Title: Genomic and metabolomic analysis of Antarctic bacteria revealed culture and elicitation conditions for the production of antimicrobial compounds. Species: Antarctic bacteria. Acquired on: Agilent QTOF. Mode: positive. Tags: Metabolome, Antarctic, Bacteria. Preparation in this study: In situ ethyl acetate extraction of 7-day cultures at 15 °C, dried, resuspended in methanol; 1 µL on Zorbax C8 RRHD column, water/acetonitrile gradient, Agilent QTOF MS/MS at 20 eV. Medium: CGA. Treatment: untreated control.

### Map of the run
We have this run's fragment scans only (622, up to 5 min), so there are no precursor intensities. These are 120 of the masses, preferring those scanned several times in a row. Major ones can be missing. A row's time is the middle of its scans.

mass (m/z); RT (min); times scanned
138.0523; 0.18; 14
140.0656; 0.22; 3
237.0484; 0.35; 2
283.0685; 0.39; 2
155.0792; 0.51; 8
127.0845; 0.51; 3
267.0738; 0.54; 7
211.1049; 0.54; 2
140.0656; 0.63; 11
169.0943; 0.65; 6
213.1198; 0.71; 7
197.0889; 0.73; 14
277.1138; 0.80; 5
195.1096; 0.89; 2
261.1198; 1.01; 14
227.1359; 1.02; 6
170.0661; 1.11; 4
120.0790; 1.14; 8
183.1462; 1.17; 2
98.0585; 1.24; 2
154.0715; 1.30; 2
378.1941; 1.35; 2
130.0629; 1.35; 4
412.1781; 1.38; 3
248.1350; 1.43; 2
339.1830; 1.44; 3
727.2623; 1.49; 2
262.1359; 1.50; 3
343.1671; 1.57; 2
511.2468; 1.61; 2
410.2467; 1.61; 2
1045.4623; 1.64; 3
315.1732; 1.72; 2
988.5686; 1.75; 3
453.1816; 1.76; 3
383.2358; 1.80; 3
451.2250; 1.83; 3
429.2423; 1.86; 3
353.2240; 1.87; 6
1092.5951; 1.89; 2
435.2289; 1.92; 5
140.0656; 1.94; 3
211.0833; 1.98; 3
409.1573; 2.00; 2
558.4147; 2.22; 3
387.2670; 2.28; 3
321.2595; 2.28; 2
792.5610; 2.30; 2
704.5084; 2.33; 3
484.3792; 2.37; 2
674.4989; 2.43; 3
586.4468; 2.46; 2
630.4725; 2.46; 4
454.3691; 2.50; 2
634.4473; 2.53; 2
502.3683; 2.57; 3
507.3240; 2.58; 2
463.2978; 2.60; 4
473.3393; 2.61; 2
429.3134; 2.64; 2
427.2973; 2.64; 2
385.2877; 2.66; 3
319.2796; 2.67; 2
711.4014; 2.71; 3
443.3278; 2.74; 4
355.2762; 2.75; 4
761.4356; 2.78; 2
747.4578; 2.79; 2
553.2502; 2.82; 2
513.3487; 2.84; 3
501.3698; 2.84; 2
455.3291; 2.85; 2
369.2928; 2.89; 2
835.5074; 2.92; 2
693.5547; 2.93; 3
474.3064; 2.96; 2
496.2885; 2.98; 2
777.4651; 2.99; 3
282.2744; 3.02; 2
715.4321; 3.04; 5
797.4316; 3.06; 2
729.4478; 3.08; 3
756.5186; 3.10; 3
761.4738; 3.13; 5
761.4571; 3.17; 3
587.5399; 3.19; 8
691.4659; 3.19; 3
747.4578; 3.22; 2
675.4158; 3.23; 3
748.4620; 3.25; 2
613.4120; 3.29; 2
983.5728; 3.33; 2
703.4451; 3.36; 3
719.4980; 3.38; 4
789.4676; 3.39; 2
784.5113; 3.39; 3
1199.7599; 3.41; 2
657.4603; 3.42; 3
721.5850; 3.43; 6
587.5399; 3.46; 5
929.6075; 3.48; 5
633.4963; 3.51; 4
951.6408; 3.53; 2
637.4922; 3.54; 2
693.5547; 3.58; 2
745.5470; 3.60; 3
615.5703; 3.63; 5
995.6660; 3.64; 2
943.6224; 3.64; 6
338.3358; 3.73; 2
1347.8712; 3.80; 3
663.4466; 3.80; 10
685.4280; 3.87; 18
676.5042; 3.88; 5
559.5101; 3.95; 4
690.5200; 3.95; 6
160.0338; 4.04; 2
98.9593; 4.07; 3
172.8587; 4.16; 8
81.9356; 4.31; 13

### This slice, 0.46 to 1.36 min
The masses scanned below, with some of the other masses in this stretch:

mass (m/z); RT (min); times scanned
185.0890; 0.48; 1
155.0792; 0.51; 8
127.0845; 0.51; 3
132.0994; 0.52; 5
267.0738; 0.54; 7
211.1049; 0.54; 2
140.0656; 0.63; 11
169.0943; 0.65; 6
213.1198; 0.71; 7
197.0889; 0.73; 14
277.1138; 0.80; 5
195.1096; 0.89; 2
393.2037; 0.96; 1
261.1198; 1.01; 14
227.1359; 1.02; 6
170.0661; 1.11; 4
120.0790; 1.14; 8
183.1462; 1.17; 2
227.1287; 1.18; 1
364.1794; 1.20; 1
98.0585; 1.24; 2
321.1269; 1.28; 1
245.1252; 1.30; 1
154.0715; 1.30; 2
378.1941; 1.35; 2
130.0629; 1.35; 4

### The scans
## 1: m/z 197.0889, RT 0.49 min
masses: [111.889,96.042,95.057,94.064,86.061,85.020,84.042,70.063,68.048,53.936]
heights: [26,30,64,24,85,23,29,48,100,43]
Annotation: Mass differences fit C5H7NO3 to 68.048. Low-mass fragments fit 86.061 C4H8NO+, 70.063 C4H8N+.

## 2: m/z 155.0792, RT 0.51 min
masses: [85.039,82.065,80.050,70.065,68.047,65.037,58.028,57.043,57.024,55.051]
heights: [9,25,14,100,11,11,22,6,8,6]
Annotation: Low-mass fragments fit 85.039 C3H5N2O+, 70.065 C4H8N+, 58.028 C2H4NO+.

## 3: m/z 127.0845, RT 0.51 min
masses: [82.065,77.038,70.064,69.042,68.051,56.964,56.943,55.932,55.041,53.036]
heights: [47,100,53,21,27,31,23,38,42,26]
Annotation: Low-mass fragments fit 70.064 C4H8N+.

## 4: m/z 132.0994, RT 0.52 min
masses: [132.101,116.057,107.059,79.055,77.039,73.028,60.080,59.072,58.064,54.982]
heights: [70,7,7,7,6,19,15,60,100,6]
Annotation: Low-mass fragments fit 73.028 C3H5O2+, 60.080 C3H10N+, 58.064 C3H8N+.

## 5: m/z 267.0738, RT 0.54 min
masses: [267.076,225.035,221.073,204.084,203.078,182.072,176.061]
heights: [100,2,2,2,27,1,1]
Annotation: Ion formula probably C10H16N2NaO3S+. (p = 0.70).
Peak assignments:
- 203.078 = C9H12N2NaO2+ (CH4OS lost)
- 221.073 = C9H14N2NaOS+ (CH2O2 lost)
- 267.076 = C10H16N2NaO3S+ (precursor)
Chance of each structure for C10H16N2O3S [M+Na]+:
- Cyclo(L-Pro-OMet), C[S+]([O-])CCC1NC(=O)C2CCCN2C1=O, p=0.41
- other, p=0.59

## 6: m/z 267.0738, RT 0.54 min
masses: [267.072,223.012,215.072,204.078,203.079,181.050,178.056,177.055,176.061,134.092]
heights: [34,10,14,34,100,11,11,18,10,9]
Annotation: Ion formula probably C10H16N2NaO3S+. This scan alone may not settle the call. (p = 0.68).
Peak assignments:
- 134.092 = C7H13NNa+
- 203.079 = C9H12N2NaO2+ (CH4OS lost)
- 223.012 = C7H8N2NaO3S+ (C3H8 lost)
Chance of each structure for C10H16N2O3S [M+Na]+:
- Cyclo(L-Pro-OMet), C[S+]([O-])CCC1NC(=O)C2CCCN2C1=O, p=0.26
- other, p=0.74

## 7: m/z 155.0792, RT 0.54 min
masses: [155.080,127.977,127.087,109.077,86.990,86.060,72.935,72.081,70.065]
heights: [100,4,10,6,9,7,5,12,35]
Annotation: Ion formula probably C7H11N2O2+. This scan alone may not settle the call. (p = 0.58).
Peak assignments:
- 70.065 = C4H8N+ (C3H3NO2 lost)
- 72.081 = C4H10N+ (C3HNO2 lost)
- 86.060 = C4H8NO+ (C3H3NO lost)
- 109.077 = C6H9N2+ (CH2O2 lost)
- 127.087 = C6H11N2O+ (CO lost)
- 155.080 = C7H11N2O2+ (precursor)
Chance of each structure for C7H10N2O2 [M+H]+:
- Cyclo-prolylglycine, O=C1NCC(=O)N2CCCC12, p=0.14
- other, p=0.86

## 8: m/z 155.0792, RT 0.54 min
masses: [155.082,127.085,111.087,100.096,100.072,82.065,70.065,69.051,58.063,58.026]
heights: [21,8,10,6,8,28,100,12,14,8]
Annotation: [M+H]+ of C7H10N2O2; a weak lead is Cyclo-prolylglycine, O=C1NCC(=O)N2CCCC12 or something close to it. (p = 0.62). Likely class: Carboxylic acids and derivatives. This scan alone may not settle the call.
Peak assignments:
- 70.065 = C4H8N+ (C3H3NO2 lost)
- 82.065 = C5H8N+ (C2H3NO2 lost)
- 127.085 = C6H11N2O+ (CO lost)
- 155.082 = C7H11N2O2+ (precursor)

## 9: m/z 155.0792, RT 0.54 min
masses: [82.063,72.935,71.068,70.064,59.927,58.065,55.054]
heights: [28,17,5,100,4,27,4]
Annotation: [M+H]+ of C7H10N2O2; a weak lead is Cyclo-prolylglycine, O=C1NCC(=O)N2CCCC12 or something close to it. This scan alone may not settle the call. (p = 0.52).
Peak assignments:
- 58.065 = C3H8N+ (C4H3NO2 lost)
- 70.064 = C4H8N+ (C3H3NO2 lost)

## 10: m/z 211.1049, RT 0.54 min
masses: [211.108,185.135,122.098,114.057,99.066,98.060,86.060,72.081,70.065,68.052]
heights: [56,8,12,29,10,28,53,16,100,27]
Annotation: C10H15N2O3+; most likely C10H14N2O3 as [M+H]+. No structure assigned. (p = 0.89). Likely class: Carboxylic acids and derivatives. This scan alone may not settle the call.
Peak assignments:
- 70.065 = C4H8N+
- 72.081 = C4H10N+
- 86.060 = C4H8NO+
- 98.060 = C5H8NO+
- 211.108 = C10H15N2O3+ (precursor)
Chance of each structure for C10H14N2O3 [M+H]+:
- Cyclic-Pro-hyp, O=C1C2CC(O)CN2C(=O)C2CCCN12, p=0.38
- other, p=0.62

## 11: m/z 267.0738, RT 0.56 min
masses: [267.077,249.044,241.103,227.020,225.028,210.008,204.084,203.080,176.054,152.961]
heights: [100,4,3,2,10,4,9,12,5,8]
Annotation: Ion formula probably C10H16N2NaO3S+. This scan alone may not settle the call. (p = 0.68).
Peak assignments:
- 152.961 = C4H2NaO3S+
- 225.028 = C7H10N2NaO3S+ (C3H6 lost)
- 267.077 = C10H16N2NaO3S+ (precursor)
Chance of each structure for C10H16N2O3S [M+Na]+:
- Cyclo(L-Pro-OMet), C[S+]([O-])CCC1NC(=O)C2CCCN2C1=O, p=0.26
- other, p=0.74

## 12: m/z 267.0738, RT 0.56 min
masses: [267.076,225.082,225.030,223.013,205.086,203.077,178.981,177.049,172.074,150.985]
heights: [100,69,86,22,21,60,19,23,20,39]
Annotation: Ion formula probably C10H16N2NaO3S+. This scan alone may not settle the call. (p = 0.68).
Peak assignments:
- 177.049 = C9H9N2S+
- 203.077 = C9H12N2NaO2+ (CH4OS lost)
- 223.013 = C7H8N2NaO3S+ (C3H8 lost)
- 225.030 = C7H10N2NaO3S+ (C3H6 lost)
- 267.076 = C10H16N2NaO3S+ (precursor)
Chance of each structure for C10H16N2O3S [M+Na]+:
- Cyclo(L-Pro-OMet), C[S+]([O-])CCC1NC(=O)C2CCCN2C1=O, p=0.26
- other, p=0.74

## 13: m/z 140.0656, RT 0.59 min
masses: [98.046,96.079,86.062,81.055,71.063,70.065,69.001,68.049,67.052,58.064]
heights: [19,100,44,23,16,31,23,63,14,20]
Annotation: Low-mass fragments fit 58.064 C3H8N+.

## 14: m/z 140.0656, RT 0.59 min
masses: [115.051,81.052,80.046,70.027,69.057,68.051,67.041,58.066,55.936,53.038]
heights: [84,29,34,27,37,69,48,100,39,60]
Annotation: No annotation.

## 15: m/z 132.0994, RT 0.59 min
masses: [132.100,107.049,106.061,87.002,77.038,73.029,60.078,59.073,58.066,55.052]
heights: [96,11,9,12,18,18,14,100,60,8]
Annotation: Low-mass fragments fit 58.066 C3H8N+.

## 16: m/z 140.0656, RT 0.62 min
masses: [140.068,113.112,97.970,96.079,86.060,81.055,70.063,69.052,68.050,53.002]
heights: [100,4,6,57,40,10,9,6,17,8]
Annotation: Unassigned.

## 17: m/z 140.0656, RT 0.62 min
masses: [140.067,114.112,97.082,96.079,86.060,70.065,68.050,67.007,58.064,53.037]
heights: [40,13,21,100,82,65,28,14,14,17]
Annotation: Low-mass fragments fit 58.064 C3H8N+.

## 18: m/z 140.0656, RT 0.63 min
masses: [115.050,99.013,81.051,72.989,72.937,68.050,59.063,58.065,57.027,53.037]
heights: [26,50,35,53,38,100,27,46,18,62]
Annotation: No confident match or formula.

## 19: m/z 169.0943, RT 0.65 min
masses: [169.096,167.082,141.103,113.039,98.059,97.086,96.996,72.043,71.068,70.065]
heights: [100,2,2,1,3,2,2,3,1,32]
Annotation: [M+H]+ of C8H12N2O2, probably Cyclo(-Ala-Pro), CC1N=C(O)C2CCCN2C1=O. (p = 0.70).
Peak assignments:
- 70.065 = C4H8N+ pyrrolinium (proline/pyrrolidine immonium)
- 72.043 = C3H6NO+ (C5H7NO lost)
- 98.059 = C5H8NO+ (C3H5NO lost)
- 141.103 = C7H13N2O+ (CO lost)
- 169.096 = C8H13N2O2+ (precursor)
Chance of each structure for C8H12N2O2 [M+H]+:
- Cyclo(-Ala-Pro), CC1N=C(O)C2CCCN2C1=O, p=0.70
- other, p=0.30

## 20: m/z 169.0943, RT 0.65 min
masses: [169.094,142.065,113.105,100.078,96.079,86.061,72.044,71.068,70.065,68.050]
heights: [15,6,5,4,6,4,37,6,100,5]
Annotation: [M+H]+ of C8H12N2O2, probably Cyclo(-Ala-Pro), CC1N=C(O)C2CCCN2C1=O. (p = 0.71).
Peak assignments:
- 68.050 = C4H6N+
- 70.065 = C4H8N+ pyrrolinium (proline/pyrrolidine immonium)
- 72.044 = C3H6NO+ (C5H7NO lost)
- 86.061 = C4H8NO+ (C4H5NO lost)
- 96.079 = C6H10N+ (C2H3NO2 lost)
Chance of each structure for C8H12N2O2 [M+H]+:
- Cyclo(-Ala-Pro), CC1N=C(O)C2CCCN2C1=O, p=0.71
- other, p=0.29

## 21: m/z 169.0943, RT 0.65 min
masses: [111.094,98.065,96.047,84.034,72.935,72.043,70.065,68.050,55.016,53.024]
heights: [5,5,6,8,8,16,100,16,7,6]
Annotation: [M+H]+ of C8H12N2O2; best candidate, uncertain: Cyclo(-Ala-Pro), CC1N=C(O)C2CCCN2C1=O. (p = 0.68).
Peak assignments:
- 55.016 = C3H3O+
- 68.050 = C4H6N+
- 70.065 = C4H8N+ (C4H5NO2 lost)
- 72.043 = C3H6NO+ (C5H7NO lost)
Chance of each structure for C8H12N2O2 [M+H]+:
- Cyclo(-Ala-Pro), CC1N=C(O)C2CCCN2C1=O, p=0.68
- other, p=0.32

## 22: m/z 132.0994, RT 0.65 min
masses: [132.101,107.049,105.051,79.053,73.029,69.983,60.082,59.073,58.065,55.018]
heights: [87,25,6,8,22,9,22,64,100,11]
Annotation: Low-mass fragments fit 58.065 C3H8N+.

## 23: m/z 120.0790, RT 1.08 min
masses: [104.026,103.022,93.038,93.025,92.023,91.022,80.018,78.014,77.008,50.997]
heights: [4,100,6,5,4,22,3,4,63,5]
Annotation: Ion formula probably C8H10N+. This scan alone may not settle the call. Some main peaks are unassigned, so the spectrum may be mixed.

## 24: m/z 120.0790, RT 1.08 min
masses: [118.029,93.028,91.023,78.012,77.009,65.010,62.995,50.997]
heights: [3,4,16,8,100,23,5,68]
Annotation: Ion formula probably C8H10N+. This scan alone may not settle the call. Some main peaks are unassigned, so the spectrum may be mixed.

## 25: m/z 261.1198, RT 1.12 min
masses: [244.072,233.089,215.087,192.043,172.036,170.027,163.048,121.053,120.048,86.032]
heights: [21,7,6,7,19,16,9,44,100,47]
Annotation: Ion formula probably C14H17N2O3+. This scan alone may not settle the call.

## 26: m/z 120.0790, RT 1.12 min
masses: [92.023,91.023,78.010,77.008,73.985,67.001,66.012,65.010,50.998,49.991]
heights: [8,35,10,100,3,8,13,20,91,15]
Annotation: Ion formula probably C8H10N+. This scan alone may not settle the call. Some main peaks are unassigned, so the spectrum may be mixed.

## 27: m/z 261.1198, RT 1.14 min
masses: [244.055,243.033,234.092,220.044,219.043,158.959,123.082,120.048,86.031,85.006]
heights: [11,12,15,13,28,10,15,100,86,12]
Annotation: Composition C14H17N2O3+; not identified further. This scan alone may not settle the call.

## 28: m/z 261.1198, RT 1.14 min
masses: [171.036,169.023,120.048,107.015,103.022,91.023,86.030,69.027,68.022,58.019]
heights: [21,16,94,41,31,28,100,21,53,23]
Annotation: Composition C14H17N2O3+; not identified further. This scan alone may not settle the call. Some main peaks are unassigned, so the spectrum may be mixed.

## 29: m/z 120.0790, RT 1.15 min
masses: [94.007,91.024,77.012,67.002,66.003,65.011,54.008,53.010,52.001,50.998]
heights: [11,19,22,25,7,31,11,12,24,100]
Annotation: Ion formula probably C8H10N+. This scan alone may not settle the call. Some main peaks are unassigned, so the spectrum may be mixed.

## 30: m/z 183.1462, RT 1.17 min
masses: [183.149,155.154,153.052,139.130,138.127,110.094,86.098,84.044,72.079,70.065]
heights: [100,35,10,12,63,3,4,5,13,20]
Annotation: Ion formula probably C10H19N2O+. (p = 0.51). Likely class: Carboxylic acids and derivatives.
Peak assignments:
- 70.065 = C4H8N+
- 72.079 = C4H10N+
- 84.044 = C4H6NO+ (C6H13N lost)
- 86.098 = C5H12N+ (C5H7NO lost)
- 138.127 = C9H16N+ (CH3NO lost)
- 155.154 = C9H19N2+ (CO lost)
- 183.149 = C10H19N2O+ (precursor)

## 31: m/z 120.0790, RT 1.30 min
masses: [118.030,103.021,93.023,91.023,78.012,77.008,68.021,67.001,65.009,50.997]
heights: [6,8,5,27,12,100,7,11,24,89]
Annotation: Ion formula probably C8H10N+. This scan alone may not settle the call. Some main peaks are unassigned, so the spectrum may be mixed.

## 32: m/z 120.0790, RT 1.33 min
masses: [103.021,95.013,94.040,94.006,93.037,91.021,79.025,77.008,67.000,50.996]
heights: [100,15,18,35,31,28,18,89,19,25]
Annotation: Ion formula probably C8H10N+. This scan alone may not settle the call. Some main peaks are unassigned, so the spectrum may be mixed.

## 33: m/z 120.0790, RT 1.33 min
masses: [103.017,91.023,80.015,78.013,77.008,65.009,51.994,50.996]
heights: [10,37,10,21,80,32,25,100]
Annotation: Ion formula probably C8H10N+. This scan alone may not settle the call. Some main peaks are unassigned, so the spectrum may be mixed.

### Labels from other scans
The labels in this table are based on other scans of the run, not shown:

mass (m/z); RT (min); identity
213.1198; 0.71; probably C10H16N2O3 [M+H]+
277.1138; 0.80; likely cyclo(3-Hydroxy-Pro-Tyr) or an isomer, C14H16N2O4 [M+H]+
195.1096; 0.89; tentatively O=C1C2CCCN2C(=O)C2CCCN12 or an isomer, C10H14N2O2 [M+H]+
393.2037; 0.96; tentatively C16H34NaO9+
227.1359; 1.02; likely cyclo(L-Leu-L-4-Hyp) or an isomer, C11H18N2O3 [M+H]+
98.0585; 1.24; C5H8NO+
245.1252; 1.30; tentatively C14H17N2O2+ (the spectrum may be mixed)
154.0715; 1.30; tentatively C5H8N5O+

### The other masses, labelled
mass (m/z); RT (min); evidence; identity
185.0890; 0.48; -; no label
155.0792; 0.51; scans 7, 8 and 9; tentatively Cyclo-prolylglycine or an isomer, C7H10N2O2 [M+H]+
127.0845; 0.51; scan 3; no label
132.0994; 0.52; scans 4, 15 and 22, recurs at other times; no label (perhaps background, or a peak's tail)
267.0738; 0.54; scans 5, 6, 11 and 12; tentatively C10H16N2NaO3S+
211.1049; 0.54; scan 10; probably C10H14N2O3 [M+H]+
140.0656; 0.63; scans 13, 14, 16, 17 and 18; no label
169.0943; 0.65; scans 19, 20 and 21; likely Cyclo(-Ala-Pro), C8H12N2O2 [M+H]+
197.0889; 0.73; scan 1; no label
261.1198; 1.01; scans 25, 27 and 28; tentatively C14H17N2O3+
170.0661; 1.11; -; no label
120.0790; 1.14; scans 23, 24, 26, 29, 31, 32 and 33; tentatively C8H10N+ (the spectrum may be mixed)
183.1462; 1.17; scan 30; tentatively C10H19N2O+
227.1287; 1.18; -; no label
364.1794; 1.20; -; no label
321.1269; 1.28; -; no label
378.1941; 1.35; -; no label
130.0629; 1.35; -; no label